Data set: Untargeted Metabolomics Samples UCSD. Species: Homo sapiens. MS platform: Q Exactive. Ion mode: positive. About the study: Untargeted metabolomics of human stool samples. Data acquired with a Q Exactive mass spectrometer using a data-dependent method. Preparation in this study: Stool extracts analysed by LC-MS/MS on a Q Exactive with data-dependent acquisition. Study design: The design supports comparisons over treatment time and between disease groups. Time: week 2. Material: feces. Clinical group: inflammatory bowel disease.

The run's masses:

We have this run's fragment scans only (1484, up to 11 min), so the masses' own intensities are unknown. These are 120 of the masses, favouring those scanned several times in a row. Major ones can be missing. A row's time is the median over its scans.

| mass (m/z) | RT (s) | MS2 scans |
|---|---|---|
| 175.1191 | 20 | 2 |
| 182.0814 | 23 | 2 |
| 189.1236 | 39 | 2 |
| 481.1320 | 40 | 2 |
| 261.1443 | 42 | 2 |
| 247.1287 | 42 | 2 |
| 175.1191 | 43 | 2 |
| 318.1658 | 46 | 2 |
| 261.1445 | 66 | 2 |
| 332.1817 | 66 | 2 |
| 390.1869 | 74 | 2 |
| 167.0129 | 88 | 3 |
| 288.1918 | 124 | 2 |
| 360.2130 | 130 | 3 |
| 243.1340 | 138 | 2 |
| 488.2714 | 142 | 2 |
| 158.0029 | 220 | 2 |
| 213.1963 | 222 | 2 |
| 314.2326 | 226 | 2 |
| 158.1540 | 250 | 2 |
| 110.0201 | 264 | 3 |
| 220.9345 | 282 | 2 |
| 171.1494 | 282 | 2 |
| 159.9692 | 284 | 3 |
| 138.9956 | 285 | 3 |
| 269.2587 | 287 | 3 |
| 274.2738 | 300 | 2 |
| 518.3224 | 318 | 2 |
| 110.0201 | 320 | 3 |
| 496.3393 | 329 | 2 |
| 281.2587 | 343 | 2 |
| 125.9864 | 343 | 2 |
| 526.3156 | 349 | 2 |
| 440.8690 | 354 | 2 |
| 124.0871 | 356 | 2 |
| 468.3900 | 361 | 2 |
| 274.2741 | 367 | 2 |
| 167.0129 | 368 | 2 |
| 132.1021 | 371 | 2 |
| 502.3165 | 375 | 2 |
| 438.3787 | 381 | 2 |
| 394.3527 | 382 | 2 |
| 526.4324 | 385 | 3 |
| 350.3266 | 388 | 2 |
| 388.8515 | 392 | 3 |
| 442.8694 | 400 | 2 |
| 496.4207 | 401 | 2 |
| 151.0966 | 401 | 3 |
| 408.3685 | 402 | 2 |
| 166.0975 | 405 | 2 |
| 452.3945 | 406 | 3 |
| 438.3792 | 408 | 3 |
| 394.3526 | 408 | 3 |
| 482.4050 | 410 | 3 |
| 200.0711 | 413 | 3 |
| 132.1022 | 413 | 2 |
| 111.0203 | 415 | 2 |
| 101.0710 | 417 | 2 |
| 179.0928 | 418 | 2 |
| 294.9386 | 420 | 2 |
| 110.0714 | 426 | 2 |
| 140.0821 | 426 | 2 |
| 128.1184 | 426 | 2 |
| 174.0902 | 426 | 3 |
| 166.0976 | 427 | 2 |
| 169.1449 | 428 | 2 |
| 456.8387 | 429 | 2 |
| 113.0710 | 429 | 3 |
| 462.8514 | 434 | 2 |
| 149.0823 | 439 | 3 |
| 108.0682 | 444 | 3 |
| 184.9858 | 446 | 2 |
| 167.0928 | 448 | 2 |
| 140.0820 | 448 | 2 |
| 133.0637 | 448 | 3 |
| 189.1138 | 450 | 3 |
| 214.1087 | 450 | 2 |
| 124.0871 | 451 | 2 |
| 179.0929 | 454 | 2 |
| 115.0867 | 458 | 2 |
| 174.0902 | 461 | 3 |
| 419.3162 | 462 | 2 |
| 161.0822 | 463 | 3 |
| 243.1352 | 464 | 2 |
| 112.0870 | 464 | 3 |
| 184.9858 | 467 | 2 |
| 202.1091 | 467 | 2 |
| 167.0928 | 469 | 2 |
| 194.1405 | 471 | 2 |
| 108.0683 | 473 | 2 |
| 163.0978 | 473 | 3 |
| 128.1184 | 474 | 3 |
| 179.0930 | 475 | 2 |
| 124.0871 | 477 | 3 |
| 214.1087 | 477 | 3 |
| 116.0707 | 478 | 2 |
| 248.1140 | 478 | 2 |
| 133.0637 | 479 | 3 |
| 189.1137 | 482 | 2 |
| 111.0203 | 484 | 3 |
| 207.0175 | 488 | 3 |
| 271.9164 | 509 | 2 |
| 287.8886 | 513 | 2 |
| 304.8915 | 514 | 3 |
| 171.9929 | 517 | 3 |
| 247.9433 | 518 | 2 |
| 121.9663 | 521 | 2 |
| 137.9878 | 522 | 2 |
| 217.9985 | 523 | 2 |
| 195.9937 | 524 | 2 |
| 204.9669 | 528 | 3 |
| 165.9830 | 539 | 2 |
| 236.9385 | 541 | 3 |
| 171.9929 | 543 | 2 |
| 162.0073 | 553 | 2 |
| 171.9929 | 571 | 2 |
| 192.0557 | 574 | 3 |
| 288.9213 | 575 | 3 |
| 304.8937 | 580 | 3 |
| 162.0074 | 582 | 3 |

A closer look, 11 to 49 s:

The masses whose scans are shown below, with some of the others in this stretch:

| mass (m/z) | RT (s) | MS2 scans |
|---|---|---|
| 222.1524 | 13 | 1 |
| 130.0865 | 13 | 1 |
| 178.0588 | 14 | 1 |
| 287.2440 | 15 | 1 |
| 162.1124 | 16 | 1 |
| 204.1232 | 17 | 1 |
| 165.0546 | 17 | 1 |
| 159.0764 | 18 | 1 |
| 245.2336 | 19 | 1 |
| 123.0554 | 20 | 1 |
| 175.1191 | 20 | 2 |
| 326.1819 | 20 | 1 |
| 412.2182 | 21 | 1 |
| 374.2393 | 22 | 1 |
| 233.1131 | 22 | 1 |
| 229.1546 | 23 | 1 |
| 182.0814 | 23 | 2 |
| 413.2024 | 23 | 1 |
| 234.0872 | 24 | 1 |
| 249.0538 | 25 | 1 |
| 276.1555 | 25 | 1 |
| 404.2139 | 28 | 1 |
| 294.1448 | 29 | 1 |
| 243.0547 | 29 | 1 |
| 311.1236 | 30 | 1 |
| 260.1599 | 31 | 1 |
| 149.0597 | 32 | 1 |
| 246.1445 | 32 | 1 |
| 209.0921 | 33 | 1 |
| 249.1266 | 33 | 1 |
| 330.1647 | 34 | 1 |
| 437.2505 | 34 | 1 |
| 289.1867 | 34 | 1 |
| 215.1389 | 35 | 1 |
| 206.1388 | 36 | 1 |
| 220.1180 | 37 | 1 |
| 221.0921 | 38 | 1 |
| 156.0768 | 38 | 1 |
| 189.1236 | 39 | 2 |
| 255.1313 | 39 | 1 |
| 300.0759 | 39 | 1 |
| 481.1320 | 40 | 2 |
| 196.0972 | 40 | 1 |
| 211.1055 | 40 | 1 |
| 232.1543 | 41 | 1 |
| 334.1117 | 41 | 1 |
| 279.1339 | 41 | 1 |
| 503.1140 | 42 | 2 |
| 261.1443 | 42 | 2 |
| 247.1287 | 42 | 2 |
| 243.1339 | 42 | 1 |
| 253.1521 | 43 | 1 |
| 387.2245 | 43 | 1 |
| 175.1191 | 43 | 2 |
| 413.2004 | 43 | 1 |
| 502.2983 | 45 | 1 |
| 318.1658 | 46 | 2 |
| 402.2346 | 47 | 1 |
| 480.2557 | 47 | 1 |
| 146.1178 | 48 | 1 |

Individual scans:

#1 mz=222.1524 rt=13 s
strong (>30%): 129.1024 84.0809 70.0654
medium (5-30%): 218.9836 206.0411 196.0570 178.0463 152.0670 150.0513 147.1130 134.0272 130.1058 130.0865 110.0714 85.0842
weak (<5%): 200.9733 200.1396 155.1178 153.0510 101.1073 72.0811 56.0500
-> No confident formula. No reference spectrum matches.

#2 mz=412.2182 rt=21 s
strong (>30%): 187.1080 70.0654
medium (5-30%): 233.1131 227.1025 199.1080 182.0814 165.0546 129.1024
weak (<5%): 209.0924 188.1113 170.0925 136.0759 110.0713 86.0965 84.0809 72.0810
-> Ion C18H30N5O6+, likely [M+H]+ of C18H29N5O6; structure open.
Fragment ions: 70.0654 C4H8N+ | 86.0965 C5H12N+ | 129.1024 C6H13N2O+ | 136.0759 C8H10NO+ | 165.0546 C9H9O3+ | 182.0814 C9H12NO3+ | 187.1080 C8H15N2O3+ | 199.1080 C9H15N2O3+ | 227.1025 C10H15N2O4+ | 233.1131 C9H17N2O5+

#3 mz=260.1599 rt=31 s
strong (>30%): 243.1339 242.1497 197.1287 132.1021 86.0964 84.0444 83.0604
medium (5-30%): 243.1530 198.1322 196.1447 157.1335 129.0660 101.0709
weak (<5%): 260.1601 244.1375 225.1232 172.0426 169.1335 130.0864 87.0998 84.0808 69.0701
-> Ion C11H22N3O4+, likely [M+H]+ of C11H21N3O4; structure open. Likely class: Carboxylic acids and derivatives.
Fragment ions: 83.0604 C4H7N2+ | 84.0444 C4H6NO+ | 84.0808 C5H10N+ | 86.0964 C5H12N+ | 101.0709 C4H9N2O+ | 129.0660 C5H9N2O2+ | 132.1021 C6H14NO2+ | 157.1335 C8H17N2O+ | 196.1447 C10H18N3O+ | 197.1287 C10H17N2O2+ | 242.1497 C11H20N3O3+ | 243.1339 C11H19N2O4+ | 260.1601 C11H22N3O4+ precursor
Chance of each structure for C11H21N3O4 [M+H]+: Gln-Ile, CCC(C)C(NC(=O)C(N)CCC(N)=O)C(=O)O: 10% | Gln-Leu, CC(C)CC(NC(=O)C(N)CCC(N)=O)C(=O)O: 6% | other: 84%

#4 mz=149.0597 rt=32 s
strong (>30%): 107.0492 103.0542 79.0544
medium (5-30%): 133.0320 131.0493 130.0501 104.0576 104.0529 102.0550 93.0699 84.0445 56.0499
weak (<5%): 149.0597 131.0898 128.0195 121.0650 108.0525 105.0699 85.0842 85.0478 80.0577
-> Ion C9H9O2+, likely [M+H]+ of C9H8O2; structure open.
Fragment ions: 79.0544 C6H7+ | 93.0699 C7H9+ | 103.0542 C8H7+ | 107.0492 C7H7O+ | 121.0650 C8H9O+ | 131.0493 C9H7O+ | 149.0597 C9H9O2+ precursor

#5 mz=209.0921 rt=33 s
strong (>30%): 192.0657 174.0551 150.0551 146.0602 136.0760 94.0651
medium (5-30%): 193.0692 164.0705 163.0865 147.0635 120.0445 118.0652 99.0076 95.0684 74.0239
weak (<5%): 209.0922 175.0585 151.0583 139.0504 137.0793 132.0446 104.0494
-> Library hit: Kynurenine; C10H12N2O3; [M+H]+; Nc1ccccc1C(=O)CC(N)C(=O)O.
Fragment ions: 74.0239 C2H4NO2+ | 94.0651 C6H8N+ (*c1ccccc1N) | 99.0076 C4H3O3+ | 104.0494 C7H6N+ | 118.0652 C8H8N+ | 120.0445 C7H6NO+ (*C(=O)c1ccccc1N) | 132.0446 C8H6NO+ | 136.0760 C8H10NO+ (*CC(=O)c1ccccc1N) | 146.0602 C9H8NO+ | 150.0551 C8H8NO2+ | 163.0865 C9H11N2O+ | 164.0705 C9H10NO2+ | 174.0551 C10H8NO2+ | 192.0657 C10H10NO3+ | 209.0922 C10H13N2O3+ precursor

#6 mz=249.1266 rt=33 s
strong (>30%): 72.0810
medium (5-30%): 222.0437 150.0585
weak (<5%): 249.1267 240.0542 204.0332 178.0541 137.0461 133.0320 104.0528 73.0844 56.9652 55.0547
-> C10H20N2O3S, [M+H]+, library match (level 2). SMILES CSCCC(NC(=O)C(N)C(C)C)C(=O)O Stereochemistry is not determined.
Fragment ions: 55.0547 C4H7+ | 72.0810 C4H10N+ valine immonium | 104.0528 C4H10NS+ | 133.0320 C5H9O2S+ (*C(CCSC)C(=O)O) | 150.0585 C5H12NO2S+ (*NC(CCSC)C(=O)O) | 249.1267 C10H21N2O3S+ precursor

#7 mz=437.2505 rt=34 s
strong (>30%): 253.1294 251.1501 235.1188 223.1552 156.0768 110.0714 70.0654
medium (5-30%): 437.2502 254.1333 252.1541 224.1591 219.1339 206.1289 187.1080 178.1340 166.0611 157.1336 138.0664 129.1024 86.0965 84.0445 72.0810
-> Ion C20H33N6O5+, likely [M+H]+ of C20H32N6O5; structure open.
Fragment ions: 70.0654 C4H8N+ | 72.0810 C4H10N+ | 84.0445 C4H6NO+ | 86.0965 C5H12N+ | 110.0714 C5H8N3+ | 129.1024 C6H13N2O+ | 138.0664 C6H8N3O+ | 156.0768 C6H10N3O2+ | 157.1336 C8H17N2O+ | 166.0611 C7H8N3O2+ | 178.1340 C10H16N3+ | 187.1080 C8H15N2O3+ | 206.1289 C11H16N3O+ | 219.1339 C9H19N2O4+ | 223.1552 C11H19N4O+ | 235.1188 C11H15N4O2+ | 251.1501 C12H19N4O2+ | 253.1294 C11H17N4O3+ | 437.2502 C20H33N6O5+ precursor

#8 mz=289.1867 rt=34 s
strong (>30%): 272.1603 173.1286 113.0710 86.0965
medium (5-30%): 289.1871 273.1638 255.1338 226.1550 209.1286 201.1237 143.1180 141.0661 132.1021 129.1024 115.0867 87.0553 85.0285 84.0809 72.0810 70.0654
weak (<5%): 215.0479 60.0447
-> Ion C12H25N4O4+, likely [M+H]+ of C12H24N4O4; structure open.
Fragment ions: 60.0447 C2H6NO+ | 70.0654 C4H8N+ | 72.0810 C4H10N+ | 84.0809 C5H10N+ | 85.0285 C4H5O2+ | 86.0965 C5H12N+ | 87.0553 C3H7N2O+ | 113.0710 C5H9N2O+ | 115.0867 C5H11N2O+ | 129.1024 C6H13N2O+ | 132.1021 C6H14NO2+ | 141.0661 C6H9N2O2+ | 143.1180 C7H15N2O+ | 173.1286 C8H17N2O2+ | 201.1237 C9H17N2O3+ | 209.1286 C11H17N2O2+ | 226.1550 C11H20N3O2+ | 272.1603 C12H22N3O4+ | 289.1871 C12H25N4O4+ precursor

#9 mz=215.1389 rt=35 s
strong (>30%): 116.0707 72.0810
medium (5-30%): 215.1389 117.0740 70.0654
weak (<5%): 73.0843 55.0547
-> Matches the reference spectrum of Valylproline. Formula C10H18N2O3, ion [M+H]+, structure CC(C)C(N)C(=O)N1CCCC1C(=O)O. No standard was run, so an isomer is possible.
Fragment ions: 55.0547 C4H7+ | 70.0654 C4H8N+ pyrrolinium (proline/pyrrolidine immonium) | 72.0810 C4H10N+ valine immonium | 116.0707 C5H10NO2+ (*N1CCCC1C(=O)O) | 215.1389 C10H19N2O3+ precursor

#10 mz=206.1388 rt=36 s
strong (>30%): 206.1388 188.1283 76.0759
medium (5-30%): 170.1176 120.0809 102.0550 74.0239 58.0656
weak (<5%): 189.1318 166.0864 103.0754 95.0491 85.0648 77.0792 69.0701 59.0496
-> Putatively Dexpanthenol (C9H19NO4, [M+H]+): CC(C)(CO)C(O)C(=O)NCCCO.
Fragment ions: 58.0656 C3H8N+ | 59.0496 C3H7O+ | 69.0701 C5H9+ | 74.0239 C2H4NO2+ | 76.0759 C3H10NO+ | 85.0648 C5H9O+ | 95.0491 C6H7O+ | 102.0550 C4H8NO2+ (*C(=O)NCCCO) | 103.0754 C5H11O2+ (*C(O)C(C)(C)CO) | 170.1176 C9H16NO2+ | 188.1283 C9H18NO3+ | 206.1388 C9H20NO4+ precursor

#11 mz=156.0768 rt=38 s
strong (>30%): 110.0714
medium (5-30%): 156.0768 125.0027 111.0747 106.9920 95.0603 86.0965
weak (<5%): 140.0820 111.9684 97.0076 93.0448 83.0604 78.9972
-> [M+H]+ of C6H9N3O2: histidine, NC(Cc1c[nH]cn1)C(=O)O.
Fragment ions: 95.0603 C5H7N2+ | 110.0714 C5H8N3+ histidine immonium | 156.0768 C6H10N3O2+ precursor
Chance of each structure for C6H9N3O2 [M+H]+: histidine, NC(Cc1c[nH]cn1)C(=O)O: 94% | other: 6%

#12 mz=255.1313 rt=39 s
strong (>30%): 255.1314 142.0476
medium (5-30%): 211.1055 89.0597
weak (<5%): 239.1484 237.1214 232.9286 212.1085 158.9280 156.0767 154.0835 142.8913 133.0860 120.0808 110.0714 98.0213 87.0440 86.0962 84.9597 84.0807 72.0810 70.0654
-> Ion C10H20N2NaO4+, likely [M+Na]+ of C10H20N2O4; structure open.
Fragment ions: 70.0654 C4H8N+ | 72.0810 C4H10N+ | 84.0807 C5H10N+ | 86.0962 C5H12N+ | 87.0440 C4H7O2+ | 89.0597 C4H9O2+ | 98.0213 C2H5NNaO2+ | 120.0808 C8H10N+ | 133.0860 C6H13O3+ | 142.0476 C4H9NNaO3+ | 211.1055 C8H16N2NaO3+ | 255.1314 C10H20N2NaO4+ precursor

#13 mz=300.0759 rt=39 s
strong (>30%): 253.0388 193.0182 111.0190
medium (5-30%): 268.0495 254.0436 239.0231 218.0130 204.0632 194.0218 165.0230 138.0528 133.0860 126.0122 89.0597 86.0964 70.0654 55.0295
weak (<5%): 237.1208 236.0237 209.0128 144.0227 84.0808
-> Ion C10H14N5O4S+, likely [M+H]+ of C10H13N5O4S; structure open.
Fragment ions: 55.0295 C2H3N2+ | 70.0654 C4H8N+ | 84.0808 C5H10N+ | 89.0597 C4H9O2+ | 111.0190 C4H3N2O2+ | 126.0122 C4H4N3S+ | 144.0227 C4H6N3OS+ | 165.0230 C6H5N4S+ | 193.0182 C7H5N4OS+ | 236.0237 C8H6N5O2S+ | 239.0231 C8H7N4O3S+ | 253.0388 C9H9N4O3S+ | 268.0495 C9H10N5O3S+

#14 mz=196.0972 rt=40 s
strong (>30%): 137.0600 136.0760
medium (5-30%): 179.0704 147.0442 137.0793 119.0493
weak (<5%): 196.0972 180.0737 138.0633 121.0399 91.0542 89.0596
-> Neutral formula C10H13NO3 ([M+H]+); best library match Tyrosine methyl ester, SMILES COC(=O)C(N)Cc1ccc(O)cc1.
Fragment ions: 91.0542 C7H7+ benzyl/tropylium | 119.0493 C8H7O+ | 136.0760 C8H10NO+ tyrosine immonium | 137.0600 C8H9O2+ | 147.0442 C9H7O2+ | 179.0704 C10H11O3+ | 196.0972 C10H14NO3+ precursor

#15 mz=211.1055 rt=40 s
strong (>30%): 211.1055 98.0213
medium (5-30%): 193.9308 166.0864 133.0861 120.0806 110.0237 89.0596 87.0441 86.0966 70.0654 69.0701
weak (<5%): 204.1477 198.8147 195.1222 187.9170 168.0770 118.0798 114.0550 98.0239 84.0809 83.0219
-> Ion C8H16N2NaO3+, likely [M+Na]+ of C8H16N2O3; structure open.
Fragment ions: 69.0701 C5H9+ | 70.0654 C4H8N+ | 84.0809 C5H10N+ | 86.0966 C5H12N+ | 87.0441 C4H7O2+ | 89.0596 C4H9O2+ | 98.0213 C2H5NNaO2+ | 98.0239 C4H4NO2+ | 110.0237 C5H4NO2+ | 114.0550 C5H8NO2+ | 120.0806 C8H10N+ | 133.0861 C6H13O3+ | 211.1055 C8H16N2NaO3+ precursor

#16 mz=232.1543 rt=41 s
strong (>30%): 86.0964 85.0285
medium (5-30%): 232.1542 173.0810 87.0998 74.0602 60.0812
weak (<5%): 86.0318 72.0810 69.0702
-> Level 3: CAR 4:0 | C11H21NO4 | [M+H]+.
Fragment ions: 60.0812 C3H10N+ | 69.0702 C5H9+ | 74.0602 C3H8NO+ | 85.0285 C4H5O2+ | 86.0964 C5H12N+ | 173.0810 C8H13O4+ | 232.1542 C11H22NO4+ precursor

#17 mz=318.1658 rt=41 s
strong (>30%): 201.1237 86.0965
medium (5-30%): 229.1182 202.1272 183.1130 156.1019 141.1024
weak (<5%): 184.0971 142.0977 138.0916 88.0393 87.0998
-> Ion C13H24N3O6+, likely [M+H]+ of C13H23N3O6; structure open. Likely class: Polypeptides.
Fragment ions: 86.0965 C5H12N+ | 88.0393 C3H6NO2+ | 141.1024 C7H13N2O+ | 156.1019 C8H14NO2+ | 183.1130 C9H15N2O2+ | 201.1237 C9H17N2O3+ | 229.1182 C10H17N2O4+
Chance of each structure for C13H23N3O6 [M+H]+: Asp-Leu-Ala, CC(C)CC(NC(=O)C(N)CC(=O)O)C(=O)NC(C)C(=O)O: 12% | Asp-Ile-Ala, CCC(C)C(NC(=O)C(N)CC(=O)O)C(=O)NC(C)C(=O)O: 7% | other: 81%

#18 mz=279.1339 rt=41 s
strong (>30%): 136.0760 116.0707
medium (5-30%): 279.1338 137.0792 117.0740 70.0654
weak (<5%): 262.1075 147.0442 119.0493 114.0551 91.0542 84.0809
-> tyrosyl-proline, C14H18N2O4, [M+H]+, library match (level 2). SMILES C(=O)(O)C1CCCN1C(=O)C(N)Cc1ccc(O)cc1.
Fragment ions: 70.0654 C4H8N+ pyrrolinium (proline/pyrrolidine immonium) | 84.0809 C5H10N+ | 91.0542 C7H7+ benzyl/tropylium | 114.0551 C5H8NO2+ (*N1CCCC1C(=O)O) | 116.0707 C5H10NO2+ (*N1CCCC1C(=O)O) | 119.0493 C8H7O+ | 136.0760 C8H10NO+ tyrosine immonium | 147.0442 C9H7O2+ | 262.1075 C14H16NO4+ | 279.1338 C14H19N2O4+ precursor

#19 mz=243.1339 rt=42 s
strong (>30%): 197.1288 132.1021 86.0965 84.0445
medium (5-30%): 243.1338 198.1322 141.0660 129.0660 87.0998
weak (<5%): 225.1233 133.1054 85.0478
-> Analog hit: Pyroglutamylvaline | CC(C)C(NC(=O)C1CCC(=O)N1)C(=O)O | [M+H]+ | delta +14.0157 | +CH2. That gives C11H18N2O4 ([M+H]+). Likely change: one more CH2 (methylated form or homolog). The link is tentative.
Fragment ions: 84.0445 C4H6NO+ | 86.0965 C5H12N+ | 129.0660 C5H9N2O2+ | 132.1021 C6H14NO2+ | 197.1288 C10H17N2O2+ | 225.1233 C11H17N2O3+ | 243.1338 C11H19N2O4+ precursor

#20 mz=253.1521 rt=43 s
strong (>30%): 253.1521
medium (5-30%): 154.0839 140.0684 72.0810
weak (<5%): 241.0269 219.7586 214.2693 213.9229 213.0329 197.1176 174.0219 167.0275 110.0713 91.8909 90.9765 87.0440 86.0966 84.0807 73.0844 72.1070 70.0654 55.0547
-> Ion C11H22N2NaO3+, likely [M+Na]+ of C11H22N2O3; structure open.
Fragment ions: 55.0547 C4H7+ | 70.0654 C4H8N+ | 72.0810 C4H10N+ | 84.0807 C5H10N+ | 86.0966 C5H12N+ | 87.0440 C4H7O2+ | 140.0684 C5H11NNaO2+ | 154.0839 C6H13NNaO2+ | 197.1176 C11H17O3+ | 253.1521 C11H22N2NaO3+ precursor
Chance of each structure for C11H22N2O3 [M+Na]+: Leucylvaline, CC(C)CC(N)C(=O)NC(C(=O)O)C(C)C: 6% | Valylleucine, CC(C)CC(NC(=O)C(N)C(C)C)C(=O)O: 6% | ValylIsoleucine, CCC(C)C(NC(=O)C(N)C(C)C)C(=O)O: 6% | other: 82%

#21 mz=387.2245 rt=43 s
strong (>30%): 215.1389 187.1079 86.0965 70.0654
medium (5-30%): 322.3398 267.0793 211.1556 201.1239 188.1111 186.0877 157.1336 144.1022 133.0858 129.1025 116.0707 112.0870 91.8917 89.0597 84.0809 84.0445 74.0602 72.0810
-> By mass alone: 157.1336 C8H17N2O+, 144.1022 C7H14NO2+, 133.0858 C6H13O3+, 129.1025 C6H13N2O+, 116.0707 C5H10NO2+, 112.0870 C5H10N3+, 89.0597 C4H9O2+, 86.0965 C5H12N+, 84.0809 C5H10N+, 84.0445 C4H6NO+, 74.0602 C3H8NO+, 72.0810 C4H10N+, 70.0654 C4H8N+. Possible markers: 86.0965 (leucine or isoleucine immonium), 84.0809 (lysine or pipecolate immonium), 70.0654 (proline immonium). No confident formula. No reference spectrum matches.

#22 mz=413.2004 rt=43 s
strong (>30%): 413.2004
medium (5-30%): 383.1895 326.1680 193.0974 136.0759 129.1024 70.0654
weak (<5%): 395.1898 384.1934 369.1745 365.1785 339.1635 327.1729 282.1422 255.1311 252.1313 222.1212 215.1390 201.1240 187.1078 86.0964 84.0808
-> Ion C16H30N4NaO7+, likely [M+Na]+ of C16H30N4O7; structure open.
Fragment ions: 70.0654 C4H8N+ | 84.0808 C5H10N+ | 86.0964 C5H12N+ | 129.1024 C6H13N2O+ | 136.0759 C8H10NO+ | 187.1078 C8H15N2O3+ | 193.0974 C10H13N2O2+ | 201.1240 C9H17N2O3+ | 215.1390 C10H19N2O3+ | 222.1212 C9H17N3NaO2+ | 252.1313 C10H19N3NaO3+ | 255.1311 C10H20N2NaO4+ | 282.1422 C11H21N3NaO4+ | 326.1680 C13H25N3NaO5+ | 339.1635 C13H24N4NaO5+ | 369.1745 C14H26N4NaO6+ | 383.1895 C15H28N4NaO6+ | 395.1898 C16H28N4NaO6+ | 413.2004 C16H30N4NaO7+ precursor

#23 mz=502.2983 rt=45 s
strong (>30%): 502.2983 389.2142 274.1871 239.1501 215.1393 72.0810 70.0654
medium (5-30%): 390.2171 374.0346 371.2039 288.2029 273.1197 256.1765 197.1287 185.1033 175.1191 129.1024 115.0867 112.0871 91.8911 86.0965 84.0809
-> By mass alone: 129.1024 C6H13N2O+, 115.0867 C5H11N2O+, 112.0871 C5H10N3+, 86.0965 C5H12N+, 84.0809 C5H10N+, 72.0810 C4H10N+, 70.0654 C4H8N+. Possible markers: 86.0965 (leucine or isoleucine immonium), 84.0809 (lysine or pipecolate immonium), 70.0654 (proline immonium). No confident formula. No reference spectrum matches.

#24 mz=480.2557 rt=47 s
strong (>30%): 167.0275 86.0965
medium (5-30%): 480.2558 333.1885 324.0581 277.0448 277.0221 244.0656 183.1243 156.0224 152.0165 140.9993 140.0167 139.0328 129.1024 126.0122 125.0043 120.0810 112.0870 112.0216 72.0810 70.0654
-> Ion C21H34N7O6+, likely [M+H]+ of C21H33N7O6; structure open. Likely class: Polypeptides. A better scan would help confirm this.
Fragment ions: 70.0654 C4H8N+ | 72.0810 C4H10N+ | 86.0965 C5H12N+ | 112.0870 C5H10N3+ | 120.0810 C8H10N+ | 129.1024 C6H13N2O+ | 183.1243 C8H15N4O+ | 277.0448 C12H9N2O6+ | 333.1885 C12H25N6O5+ | 480.2558 C21H34N7O6+ precursor
Chance of each structure for C21H33N7O6 [M+H]+: CC(NC(=O)C(N)CCCNC(=N)N)C(=O)NC(CO)C(=O)NC(Cc1ccccc1)C(=O)O (in silico): 18% | other: 82%

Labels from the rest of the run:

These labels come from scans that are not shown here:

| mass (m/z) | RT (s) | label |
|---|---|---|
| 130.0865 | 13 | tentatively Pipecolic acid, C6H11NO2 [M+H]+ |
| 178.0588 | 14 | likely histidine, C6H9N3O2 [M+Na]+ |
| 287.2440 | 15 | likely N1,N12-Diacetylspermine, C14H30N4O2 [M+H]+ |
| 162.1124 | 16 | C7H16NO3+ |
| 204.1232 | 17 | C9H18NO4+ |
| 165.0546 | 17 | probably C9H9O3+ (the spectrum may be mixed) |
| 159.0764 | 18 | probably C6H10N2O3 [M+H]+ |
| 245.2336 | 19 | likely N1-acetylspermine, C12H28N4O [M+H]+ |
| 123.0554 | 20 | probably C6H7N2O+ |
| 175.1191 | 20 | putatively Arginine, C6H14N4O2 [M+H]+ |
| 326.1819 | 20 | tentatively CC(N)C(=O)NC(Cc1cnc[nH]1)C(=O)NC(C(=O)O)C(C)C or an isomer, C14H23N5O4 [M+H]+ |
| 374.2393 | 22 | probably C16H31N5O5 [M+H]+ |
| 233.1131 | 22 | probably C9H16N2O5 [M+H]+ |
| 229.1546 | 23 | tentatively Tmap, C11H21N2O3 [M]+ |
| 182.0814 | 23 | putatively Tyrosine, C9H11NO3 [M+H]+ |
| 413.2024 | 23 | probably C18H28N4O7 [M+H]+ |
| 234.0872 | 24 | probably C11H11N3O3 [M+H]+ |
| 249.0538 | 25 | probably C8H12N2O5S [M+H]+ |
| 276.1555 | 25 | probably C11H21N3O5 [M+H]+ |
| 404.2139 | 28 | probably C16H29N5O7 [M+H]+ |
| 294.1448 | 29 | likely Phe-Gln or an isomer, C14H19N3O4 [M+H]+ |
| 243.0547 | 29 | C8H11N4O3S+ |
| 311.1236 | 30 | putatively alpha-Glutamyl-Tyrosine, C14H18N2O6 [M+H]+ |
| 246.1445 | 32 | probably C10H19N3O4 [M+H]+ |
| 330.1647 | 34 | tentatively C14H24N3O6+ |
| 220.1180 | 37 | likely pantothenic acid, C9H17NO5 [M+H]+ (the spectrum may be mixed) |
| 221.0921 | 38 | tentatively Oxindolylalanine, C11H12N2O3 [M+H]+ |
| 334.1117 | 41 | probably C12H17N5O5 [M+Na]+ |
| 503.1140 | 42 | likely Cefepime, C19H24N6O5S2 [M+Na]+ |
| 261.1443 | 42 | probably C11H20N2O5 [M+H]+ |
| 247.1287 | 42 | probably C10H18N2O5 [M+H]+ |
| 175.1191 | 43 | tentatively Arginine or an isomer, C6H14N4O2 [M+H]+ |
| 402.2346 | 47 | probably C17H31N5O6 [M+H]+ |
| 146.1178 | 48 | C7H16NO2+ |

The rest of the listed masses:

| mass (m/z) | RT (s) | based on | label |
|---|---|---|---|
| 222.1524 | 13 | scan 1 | unassigned |
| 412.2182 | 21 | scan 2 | probably C18H29N5O6 [M+H]+ |
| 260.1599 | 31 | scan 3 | probably C11H21N3O4 [M+H]+ |
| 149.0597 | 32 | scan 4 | probably C9H8O2 [M+H]+ |
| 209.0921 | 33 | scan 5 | putatively Kynurenine, C10H12N2O3 [M+H]+ |
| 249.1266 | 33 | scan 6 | putatively CSCCC(NC(=O)C(N)C(C)C)C(=O)O, C10H20N2O3S [M+H]+ |
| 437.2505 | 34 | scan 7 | probably C20H32N6O5 [M+H]+ |
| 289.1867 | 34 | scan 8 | probably C12H24N4O4 [M+H]+ |
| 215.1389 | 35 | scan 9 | putatively Valylproline, C10H18N2O3 [M+H]+ |
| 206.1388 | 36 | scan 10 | putatively Dexpanthenol, C9H19NO4 [M+H]+ |
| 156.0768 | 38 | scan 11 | histidine, C6H9N3O2 [M+H]+ |
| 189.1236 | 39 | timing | probably [M+H]+ of the molecule that gives 211.1055 (C8H16N2O3) |
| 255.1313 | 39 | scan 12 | probably C10H20N2O4 [M+Na]+ |
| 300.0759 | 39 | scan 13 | probably C10H13N5O4S [M+H]+ |
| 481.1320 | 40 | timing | probably [M+H]+ of the molecule that gives 503.1140 (likely Cefepime) |
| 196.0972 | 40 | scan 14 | putatively Tyrosine methyl ester, C10H13NO3 [M+H]+ |
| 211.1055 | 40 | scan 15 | probably C8H16N2O3 [M+Na]+ |
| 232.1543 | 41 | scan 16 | CAR 4:0, C11H21NO4 [M+H]+ |
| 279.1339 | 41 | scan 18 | putatively tyrosyl-proline, C14H18N2O4 [M+H]+ |
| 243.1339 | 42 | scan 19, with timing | probably [M+H-H2O]+ of the molecule that gives 261.1443 (C11H20N2O5) |
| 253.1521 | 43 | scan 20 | probably C11H22N2O3 [M+Na]+ |
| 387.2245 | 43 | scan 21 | unassigned |
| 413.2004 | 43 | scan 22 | probably C16H30N4O7 [M+Na]+ |
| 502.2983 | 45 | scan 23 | unassigned |
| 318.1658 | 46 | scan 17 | probably C13H23N3O6 [M+H]+ |
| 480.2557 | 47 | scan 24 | probably C21H33N7O6 [M+H]+ |

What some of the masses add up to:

- At 40 s, 2 masses probably come from one molecule, C8H16N2O3: 211.1055 [M+Na]+ and 189.1236 [M+H]+.
- At 42 s, 2 masses probably come from one molecule, likely Cefepime (C19H24N6O5S2): 503.1140 [M+Na]+ and 481.1320 [M+H]+.
- At 42 s, 2 masses probably come from one molecule, C11H20N2O5: 261.1443 [M+H]+ and 243.1339 [M+H-H2O]+.